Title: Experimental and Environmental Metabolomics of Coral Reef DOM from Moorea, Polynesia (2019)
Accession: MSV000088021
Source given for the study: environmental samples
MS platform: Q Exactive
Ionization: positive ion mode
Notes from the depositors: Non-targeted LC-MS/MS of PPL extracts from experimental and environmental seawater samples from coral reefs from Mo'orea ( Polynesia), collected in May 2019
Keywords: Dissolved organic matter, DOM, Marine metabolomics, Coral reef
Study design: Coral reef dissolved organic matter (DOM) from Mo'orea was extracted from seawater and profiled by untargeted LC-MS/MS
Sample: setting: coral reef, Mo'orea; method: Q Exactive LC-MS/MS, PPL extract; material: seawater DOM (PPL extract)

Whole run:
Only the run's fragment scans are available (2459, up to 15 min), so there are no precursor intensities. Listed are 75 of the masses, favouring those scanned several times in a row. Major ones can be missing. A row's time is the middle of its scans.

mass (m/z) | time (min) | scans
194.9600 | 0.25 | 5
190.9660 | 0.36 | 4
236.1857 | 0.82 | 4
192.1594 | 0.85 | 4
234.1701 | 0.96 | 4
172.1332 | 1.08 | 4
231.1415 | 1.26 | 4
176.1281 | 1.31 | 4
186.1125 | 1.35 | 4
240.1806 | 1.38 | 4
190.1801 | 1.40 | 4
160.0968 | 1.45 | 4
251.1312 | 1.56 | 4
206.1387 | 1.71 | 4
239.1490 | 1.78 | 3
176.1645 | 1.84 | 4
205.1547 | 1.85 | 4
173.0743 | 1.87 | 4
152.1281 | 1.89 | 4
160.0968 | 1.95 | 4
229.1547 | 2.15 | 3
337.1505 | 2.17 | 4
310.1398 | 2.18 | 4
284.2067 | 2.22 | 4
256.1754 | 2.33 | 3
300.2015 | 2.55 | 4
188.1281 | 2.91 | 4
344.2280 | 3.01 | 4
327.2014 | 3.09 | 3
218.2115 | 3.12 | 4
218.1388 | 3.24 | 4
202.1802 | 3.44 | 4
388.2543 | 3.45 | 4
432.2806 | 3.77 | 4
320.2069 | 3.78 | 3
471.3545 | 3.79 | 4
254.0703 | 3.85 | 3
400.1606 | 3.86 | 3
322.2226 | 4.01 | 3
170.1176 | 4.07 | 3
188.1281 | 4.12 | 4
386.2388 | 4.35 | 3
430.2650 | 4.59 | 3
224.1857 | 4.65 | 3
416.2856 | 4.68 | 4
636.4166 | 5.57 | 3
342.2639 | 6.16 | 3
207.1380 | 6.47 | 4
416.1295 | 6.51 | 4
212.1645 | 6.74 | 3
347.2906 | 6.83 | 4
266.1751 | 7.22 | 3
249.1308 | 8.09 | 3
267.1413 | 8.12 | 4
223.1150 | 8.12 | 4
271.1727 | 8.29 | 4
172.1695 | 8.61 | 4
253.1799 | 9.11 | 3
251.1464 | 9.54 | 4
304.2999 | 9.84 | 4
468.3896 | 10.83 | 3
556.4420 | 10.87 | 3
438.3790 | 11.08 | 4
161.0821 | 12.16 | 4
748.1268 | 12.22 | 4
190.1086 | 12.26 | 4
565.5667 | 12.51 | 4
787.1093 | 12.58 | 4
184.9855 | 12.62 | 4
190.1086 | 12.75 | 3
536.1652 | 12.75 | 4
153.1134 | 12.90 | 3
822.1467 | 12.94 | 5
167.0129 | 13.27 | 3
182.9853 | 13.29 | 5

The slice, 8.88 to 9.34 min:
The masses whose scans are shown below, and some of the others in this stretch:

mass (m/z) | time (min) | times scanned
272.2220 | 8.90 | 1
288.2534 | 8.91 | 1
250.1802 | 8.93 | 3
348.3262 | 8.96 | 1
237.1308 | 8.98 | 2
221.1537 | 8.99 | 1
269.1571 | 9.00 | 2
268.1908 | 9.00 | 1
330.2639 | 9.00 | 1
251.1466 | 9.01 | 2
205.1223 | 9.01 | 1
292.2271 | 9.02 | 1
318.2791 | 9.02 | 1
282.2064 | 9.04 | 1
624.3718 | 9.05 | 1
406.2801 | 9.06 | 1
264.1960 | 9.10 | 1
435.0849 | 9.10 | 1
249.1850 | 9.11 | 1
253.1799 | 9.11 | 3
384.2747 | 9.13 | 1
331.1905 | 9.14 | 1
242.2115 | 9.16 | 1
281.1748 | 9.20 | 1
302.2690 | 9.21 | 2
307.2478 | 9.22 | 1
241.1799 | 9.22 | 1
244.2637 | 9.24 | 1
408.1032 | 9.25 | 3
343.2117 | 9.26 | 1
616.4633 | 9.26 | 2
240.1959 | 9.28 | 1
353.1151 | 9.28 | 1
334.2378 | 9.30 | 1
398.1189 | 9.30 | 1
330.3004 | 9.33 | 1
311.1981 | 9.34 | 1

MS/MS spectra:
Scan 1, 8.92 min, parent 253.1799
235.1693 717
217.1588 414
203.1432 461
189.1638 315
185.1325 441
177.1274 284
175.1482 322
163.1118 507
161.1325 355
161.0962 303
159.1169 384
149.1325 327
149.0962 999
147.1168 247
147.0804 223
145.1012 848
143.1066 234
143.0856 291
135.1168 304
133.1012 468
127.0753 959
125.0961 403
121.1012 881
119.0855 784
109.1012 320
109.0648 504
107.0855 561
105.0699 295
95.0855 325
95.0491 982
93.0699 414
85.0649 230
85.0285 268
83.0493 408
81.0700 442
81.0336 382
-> Ion C15H25O3+, likely [M+H]+ of C15H24O3; structure open. Confidence 0.90.
Peaks: 81.0336 C5H5O+; 81.0700 C6H9+; 83.0493 C5H7O+; 85.0285 C4H5O2+; 85.0649 C5H9O+; 93.0699 C7H9+; 95.0491 C6H7O+; 95.0855 C7H11+; 105.0699 C8H9+; 107.0855 C8H11+; 109.0648 C7H9O+; 109.1012 C8H13+; 119.0855 C9H11+; 121.1012 C9H13+; 125.0961 C8H13O+; 127.0753 C7H11O2+; 133.1012 C10H13+; 135.1168 C10H15+; 143.1066 C8H15O2+; 147.1168 C11H15+; 149.0962 C10H13O+; 149.1325 C11H17+; 159.1169 C12H15+; 161.1325 C12H17+ (C3H8O3 lost); 163.1118 C11H15O+ (C4H10O2 lost); 175.1482 C13H19+ (C2H6O3 lost); 177.1274 C12H17O+ (C3H8O2 lost); 185.1325 C14H17+; 189.1638 C14H21+ (CH2O2 + H2O lost); 203.1432 C14H19O+; 217.1588 C15H21O+ (2 H2O lost); 235.1693 C15H23O2+ (H2O lost)

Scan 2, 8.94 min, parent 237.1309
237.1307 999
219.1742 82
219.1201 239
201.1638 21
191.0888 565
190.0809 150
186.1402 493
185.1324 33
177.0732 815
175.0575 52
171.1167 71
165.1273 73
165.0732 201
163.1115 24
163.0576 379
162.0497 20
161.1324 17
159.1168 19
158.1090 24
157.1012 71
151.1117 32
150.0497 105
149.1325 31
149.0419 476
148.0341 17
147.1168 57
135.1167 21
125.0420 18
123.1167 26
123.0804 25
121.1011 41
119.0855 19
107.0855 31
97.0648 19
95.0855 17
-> Composition C14H21OS+; not identified further. Confidence 0.99.
Peaks: 121.1011 C9H13+; 147.1168 C11H15+ (C3H6OS lost); 149.0419 C9H9S+ (C5H12O lost); 150.0497 C9H10S+•; 157.1012 C12H13+; 163.0576 C10H11S+ (C4H10O lost); 165.0732 C10H13S+ (C4H8O lost); 165.1273 C11H17O+ (C3H4S lost); 171.1167 C13H15+; 175.0575 C11H11S+; 177.0732 C11H13S+ (C3H8O lost); 185.1324 C14H17+; 186.1402 C14H18+•; 190.0809 C12H14S+•; 191.0888 C12H15S+ (C2H6O lost); 219.1201 C14H19S+ (H2O lost); 237.1307 C14H21OS+ (precursor)

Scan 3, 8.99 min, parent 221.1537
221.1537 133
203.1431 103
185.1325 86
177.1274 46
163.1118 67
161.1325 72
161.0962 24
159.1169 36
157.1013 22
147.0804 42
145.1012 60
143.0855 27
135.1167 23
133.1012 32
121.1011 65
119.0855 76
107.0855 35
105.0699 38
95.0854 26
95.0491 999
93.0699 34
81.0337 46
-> Composition C14H21O2+; not identified further. Confidence 1.00.
Peaks: 81.0337 C5H5O+; 95.0491 C6H7O+; 119.0855 C9H11+; 121.1011 C9H13+; 145.1012 C11H13+ (C3H8O2 lost); 147.0804 C10H11O+ (C4H10O lost); 161.1325 C12H17+ (C2H4O2 lost); 163.1118 C11H15O+ (C3H6O lost); 177.1274 C12H17O+ (C2H4O lost); 185.1325 C14H17+ (2 H2O lost); 203.1431 C14H19O+ (H2O lost); 221.1537 C14H21O2+ (precursor)

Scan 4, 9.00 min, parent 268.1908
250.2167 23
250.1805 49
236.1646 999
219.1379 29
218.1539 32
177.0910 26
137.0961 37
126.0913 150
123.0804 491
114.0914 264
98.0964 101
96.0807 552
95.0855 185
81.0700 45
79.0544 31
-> Composition C15H26NO3+; not identified further. Confidence 1.00.
Peaks: 81.0700 C6H9+; 95.0855 C7H11+; 96.0807 C6H10N+; 98.0964 C6H12N+; 114.0914 C6H12NO+; 123.0804 C8H11O+; 126.0913 C7H12NO+; 236.1646 C14H22NO2+ (CH4O lost); 250.1805 C15H24NO2+ (H2O lost)

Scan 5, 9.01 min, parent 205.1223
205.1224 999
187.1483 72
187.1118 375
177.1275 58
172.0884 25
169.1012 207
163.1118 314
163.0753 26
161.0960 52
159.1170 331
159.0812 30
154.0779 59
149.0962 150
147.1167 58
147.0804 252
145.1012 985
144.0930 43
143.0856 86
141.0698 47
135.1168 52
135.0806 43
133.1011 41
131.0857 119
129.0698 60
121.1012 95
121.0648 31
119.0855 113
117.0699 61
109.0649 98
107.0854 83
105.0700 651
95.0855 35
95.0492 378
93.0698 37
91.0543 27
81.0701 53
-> Composition C13H17O2+; not identified further. Confidence 1.00.
Peaks: 81.0701 C6H9+; 95.0492 C6H7O+; 105.0700 C8H9+; 107.0854 C8H11+ (C5H6O2 lost); 109.0649 C7H9O+ (C6H8O lost); 117.0699 C9H9+ (C4H8O2 lost); 119.0855 C9H11+ (C4H6O2 lost); 121.1012 C9H13+ (C4H4O2 lost); 129.0698 C10H9+ (C3H8O2 lost); 131.0857 C10H11+ (C3H6O2 lost); 133.1011 C10H13+ (C3H4O2 lost); 135.0806 C9H11O+ (C4H6O lost); 135.1168 C10H15+ (C3H2O2 lost); 141.0698 C11H9+; 143.0856 C11H11+ (C2H6O2 lost); 145.1012 C11H13+ (C2H4O2 lost); 147.0804 C10H11O+ (C3H6O lost); 147.1167 C11H15+ (C2H2O2 lost); 149.0962 C10H13O+ (C3H4O lost); 159.1170 C12H15+ (CH2O2 lost); 161.0960 C11H13O+ (C2H4O lost); 163.1118 C11H15O+ (C2H2O lost); 169.1012 C13H13+ (2 H2O lost); 177.1275 C12H17O+ (CO lost); 187.1118 C13H15O+ (H2O lost); 205.1224 C13H17O2+ (precursor)

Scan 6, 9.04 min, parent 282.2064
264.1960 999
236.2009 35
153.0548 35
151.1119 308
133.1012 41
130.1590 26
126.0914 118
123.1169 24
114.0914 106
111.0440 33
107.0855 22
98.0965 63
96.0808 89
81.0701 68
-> Composition C16H28NO3+; not identified further. Confidence 1.00.
Peaks: 81.0701 C6H9+; 96.0808 C6H10N+; 98.0965 C6H12N+; 114.0914 C6H12NO+; 126.0914 C7H12NO+; 133.1012 C10H13+; 151.1119 C10H15O+; 264.1960 C16H26NO2+ (H2O lost)

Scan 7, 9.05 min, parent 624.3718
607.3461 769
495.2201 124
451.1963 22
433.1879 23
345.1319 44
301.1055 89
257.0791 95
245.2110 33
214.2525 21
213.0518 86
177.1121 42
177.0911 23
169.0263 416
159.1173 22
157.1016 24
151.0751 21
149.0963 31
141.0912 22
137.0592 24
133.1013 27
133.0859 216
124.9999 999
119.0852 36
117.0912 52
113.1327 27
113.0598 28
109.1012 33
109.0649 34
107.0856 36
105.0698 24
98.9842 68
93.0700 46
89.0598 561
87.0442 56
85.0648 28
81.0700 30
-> Neutral losses: NH3 to 607.3461. Formula candidates: C31H55NNaO10+ 0.57. If right, neutral C31H55NO10, [M+Na]+. Under C31H55NNaO10+: fragments: 607.3461 C31H52NaO10+, 495.2201 C23H36NaO10+, 177.1121 C8H17O4+, 133.0859 C6H13O3+, 117.0912 C6H13O2+, 93.0700 C7H9+, 89.0598 C4H9O2+, 87.0442 C4H7O2+.

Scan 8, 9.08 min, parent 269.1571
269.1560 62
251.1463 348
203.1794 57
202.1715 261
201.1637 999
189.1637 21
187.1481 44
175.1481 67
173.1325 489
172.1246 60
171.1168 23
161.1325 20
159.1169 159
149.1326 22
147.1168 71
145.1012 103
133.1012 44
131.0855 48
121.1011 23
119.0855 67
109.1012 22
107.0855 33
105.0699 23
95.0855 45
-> Tentative composition C15H25O2S+. Confidence 0.88.
Peaks: 95.0855 C7H11+; 119.0855 C9H11+; 131.0855 C10H11+; 133.1012 C10H13+; 145.1012 C11H13+; 147.1168 C11H15+; 159.1169 C12H15+; 173.1325 C13H17+; 175.1481 C13H19+ (C2H6O2S lost); 187.1481 C14H19+; 201.1637 C15H21+; 202.1715 C15H22+•; 203.1794 C15H23+ (H2O2S lost); 251.1463 C15H23OS+ (H2O lost); 269.1560 C15H25O2S+ (precursor)

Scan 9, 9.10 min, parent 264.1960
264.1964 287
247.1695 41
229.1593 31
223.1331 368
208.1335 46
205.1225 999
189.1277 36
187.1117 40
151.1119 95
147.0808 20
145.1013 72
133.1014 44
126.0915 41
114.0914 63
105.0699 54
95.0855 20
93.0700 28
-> Composition C16H26NO2+; not identified further. Confidence 0.96.
Peaks: 105.0699 C8H9+; 114.0914 C6H12NO+; 126.0915 C7H12NO+; 133.1014 C10H13+; 145.1013 C11H13+; 151.1119 C10H15O+; 205.1225 C13H17O2+ (C3H9N lost); 208.1335 C12H18NO2+ (C4H8 lost); 247.1695 C16H23O2+ (NH3 lost); 264.1964 C16H26NO2+ (precursor)

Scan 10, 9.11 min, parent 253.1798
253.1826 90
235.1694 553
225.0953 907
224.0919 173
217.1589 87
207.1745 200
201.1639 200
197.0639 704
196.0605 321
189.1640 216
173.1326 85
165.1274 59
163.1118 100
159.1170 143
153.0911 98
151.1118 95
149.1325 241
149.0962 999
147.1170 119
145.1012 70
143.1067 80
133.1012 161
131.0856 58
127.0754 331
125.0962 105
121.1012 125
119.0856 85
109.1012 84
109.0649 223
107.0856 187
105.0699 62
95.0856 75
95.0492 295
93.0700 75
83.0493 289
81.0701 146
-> Composition C15H25O3+; not identified further. Confidence 1.00.
Peaks: 81.0701 C6H9+; 83.0493 C5H7O+; 93.0700 C7H9+; 95.0492 C6H7O+; 95.0856 C7H11+; 105.0699 C8H9+; 107.0856 C8H11+; 109.0649 C7H9O+; 109.1012 C8H13+; 119.0856 C9H11+; 121.1012 C9H13+; 125.0962 C8H13O+; 127.0754 C7H11O2+; 131.0856 C10H11+; 133.1012 C10H13+; 143.1067 C8H15O2+; 147.1170 C11H15+; 149.0962 C10H13O+; 149.1325 C11H17+; 151.1118 C10H15O+; 153.0911 C9H13O2+; 159.1170 C12H15+; 163.1118 C11H15O+ (C4H10O2 lost); 165.1274 C11H17O+ (C4H8O2 lost); 173.1326 C13H17+; 189.1640 C14H21+ (CH2O2 + H2O lost); 207.1745 C14H23O+ (CH2O2 lost); 217.1589 C15H21O+ (2 H2O lost); 235.1694 C15H23O2+ (H2O lost); 253.1826 C15H25O3+ (precursor)

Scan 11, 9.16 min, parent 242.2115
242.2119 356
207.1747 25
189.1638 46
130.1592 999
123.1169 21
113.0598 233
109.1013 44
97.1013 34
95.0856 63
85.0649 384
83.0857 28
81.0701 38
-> Composition C14H28NO2+; not identified further. Confidence 1.00.
Peaks: 85.0649 C5H9O+; 95.0856 C7H11+; 109.1013 C8H13+; 113.0598 C6H9O2+; 130.1592 C8H20N+; 189.1638 C14H21+ (2 H2O + NH3 lost); 242.2119 C14H28NO2+ (precursor)

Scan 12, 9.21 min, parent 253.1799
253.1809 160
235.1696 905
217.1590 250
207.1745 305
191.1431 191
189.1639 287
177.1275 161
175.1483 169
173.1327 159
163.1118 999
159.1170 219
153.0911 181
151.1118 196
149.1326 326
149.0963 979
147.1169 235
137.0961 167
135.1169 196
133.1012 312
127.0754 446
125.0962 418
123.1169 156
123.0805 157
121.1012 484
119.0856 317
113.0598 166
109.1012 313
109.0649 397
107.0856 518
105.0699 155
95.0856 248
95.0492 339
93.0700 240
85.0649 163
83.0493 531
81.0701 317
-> Ion C15H25O3+, likely [M+H]+ of C15H24O3; structure open. Confidence 0.72.
Peaks: 81.0701 C6H9+; 83.0493 C5H7O+; 85.0649 C5H9O+; 93.0700 C7H9+; 95.0492 C6H7O+; 95.0856 C7H11+; 105.0699 C8H9+; 107.0856 C8H11+; 109.0649 C7H9O+; 109.1012 C8H13+; 113.0598 C6H9O2+; 119.0856 C9H11+; 121.1012 C9H13+; 123.0805 C8H11O+; 123.1169 C9H15+; 125.0962 C8H13O+; 127.0754 C7H11O2+; 133.1012 C10H13+; 135.1169 C10H15+; 137.0961 C9H13O+; 147.1169 C11H15+; 149.0963 C10H13O+; 149.1326 C11H17+; 151.1118 C10H15O+; 153.0911 C9H13O2+; 159.1170 C12H15+; 163.1118 C11H15O+ (C4H10O2 lost); 173.1327 C13H17+; 175.1483 C13H19+ (C2H6O3 lost); 177.1275 C12H17O+ (C3H8O2 lost); 189.1639 C14H21+ (CH2O2 + H2O lost); 191.1431 C13H19O+ (C2H6O2 lost); 207.1745 C14H23O+ (CH2O2 lost); 217.1590 C15H21O+ (2 H2O lost); 235.1696 C15H23O2+ (H2O lost); 253.1809 C15H25O3+ (precursor)

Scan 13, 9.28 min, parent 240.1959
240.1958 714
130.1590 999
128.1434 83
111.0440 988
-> Ion C14H26NO2+, likely [M+H]+ of C14H25NO2; structure open. Confidence 0.92.
Peaks: 111.0440 C6H7O2+; 128.1434 C8H18N+; 130.1590 C8H20N+; 240.1958 C14H26NO2+ (precursor)
Possible structures for C14H25NO2 [M+H]+ (probability): [5-[(octylamino)methyl]furan-2-yl]methanol, CCCCCCCCNCc1ccc(CO)o1 (45%); [5-[(dibutylamino)methyl]furan-2-yl]methanol, CCCCN(CCCC)Cc1ccc(CO)o1 (24%); [5-[[bis(2-methylpropyl)amino]methyl]furan-2-yl]methanol, CC(C)CN(Cc1ccc(CO)o1)CC(C)C (4%); none of these (27%)

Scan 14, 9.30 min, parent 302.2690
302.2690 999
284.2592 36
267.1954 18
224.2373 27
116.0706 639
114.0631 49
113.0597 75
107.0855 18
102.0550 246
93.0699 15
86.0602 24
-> Composition C17H36NO3+; not identified further. Confidence 0.98.
Peaks: 102.0550 C4H8NO2+; 113.0597 C6H9O2+; 116.0706 C5H10NO2+; 224.2373 C15H30N+ (C2H6O3 lost); 284.2592 C17H34NO2+ (H2O lost); 302.2690 C17H36NO3+ (precursor)

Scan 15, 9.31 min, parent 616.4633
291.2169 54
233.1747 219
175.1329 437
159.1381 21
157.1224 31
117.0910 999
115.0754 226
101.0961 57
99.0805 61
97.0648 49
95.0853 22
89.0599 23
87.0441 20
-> PPG (10), CC(O)COC(C)COC(C)COC(C)COC(C)COC(C)COC(C)COC(C)COC(C)COC(C)CO or a close isomer (C30H62O11, [M+NH4]+). Confidence 0.95. Likely class: Organooxygen compounds.
Peaks: 97.0648 C6H9O+; 99.0805 C6H11O+; 101.0961 C6H13O+; 115.0754 C6H11O2+; 117.0910 C6H13O2+; 175.1329 C9H19O3+; 233.1747 C12H25O4+; 291.2169 C15H31O5+
Possible structures for C30H62O11 [M+NH4]+ (probability): PPG (10), CC(O)COC(C)COC(C)COC(C)COC(C)COC(C)COC(C)COC(C)COC(C)COC(C)CO (48%); CC(O)COC(C)COC(C)COC(C)COC(C)COCC(C)OCC(C)OCC(C)OCC(C)OCC(C)O (10%); none of these (42%)

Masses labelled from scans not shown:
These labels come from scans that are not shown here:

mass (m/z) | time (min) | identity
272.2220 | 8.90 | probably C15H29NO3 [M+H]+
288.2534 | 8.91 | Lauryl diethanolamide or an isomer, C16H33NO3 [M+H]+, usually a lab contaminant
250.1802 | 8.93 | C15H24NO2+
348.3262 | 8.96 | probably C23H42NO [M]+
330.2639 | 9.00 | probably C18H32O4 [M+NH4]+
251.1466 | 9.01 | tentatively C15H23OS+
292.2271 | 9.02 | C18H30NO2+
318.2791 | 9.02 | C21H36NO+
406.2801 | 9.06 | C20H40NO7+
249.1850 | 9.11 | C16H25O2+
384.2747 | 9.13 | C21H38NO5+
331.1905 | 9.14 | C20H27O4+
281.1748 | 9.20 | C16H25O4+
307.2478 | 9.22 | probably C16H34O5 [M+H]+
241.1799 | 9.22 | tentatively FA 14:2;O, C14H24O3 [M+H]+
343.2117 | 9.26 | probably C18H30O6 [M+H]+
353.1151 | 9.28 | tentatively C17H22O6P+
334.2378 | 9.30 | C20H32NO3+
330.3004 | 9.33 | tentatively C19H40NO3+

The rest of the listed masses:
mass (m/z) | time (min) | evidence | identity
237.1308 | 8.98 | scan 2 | C14H21OS+
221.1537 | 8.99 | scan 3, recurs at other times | C14H21O2+ (perhaps background, or a peak's tail)
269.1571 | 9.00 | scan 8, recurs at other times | tentatively C15H25O2S+ (perhaps background, or a peak's tail)
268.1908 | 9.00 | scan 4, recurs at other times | C15H26NO3+ (perhaps background, or a peak's tail)
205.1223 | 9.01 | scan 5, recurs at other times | C13H17O2+ (perhaps background, or a peak's tail)
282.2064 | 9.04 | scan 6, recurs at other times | C16H28NO3+ (perhaps background, or a peak's tail)
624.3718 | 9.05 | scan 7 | unassigned
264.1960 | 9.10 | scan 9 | C16H26NO2+
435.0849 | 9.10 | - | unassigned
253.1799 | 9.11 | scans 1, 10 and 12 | probably C15H24O3 [M+H]+
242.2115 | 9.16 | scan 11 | C14H28NO2+
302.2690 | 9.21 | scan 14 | C17H36NO3+
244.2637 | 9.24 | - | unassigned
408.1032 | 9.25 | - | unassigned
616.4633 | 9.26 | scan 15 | PPG (10) or an isomer, C30H62O11 [M+NH4]+, usually a lab contaminant
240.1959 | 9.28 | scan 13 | probably C14H25NO2 [M+H]+
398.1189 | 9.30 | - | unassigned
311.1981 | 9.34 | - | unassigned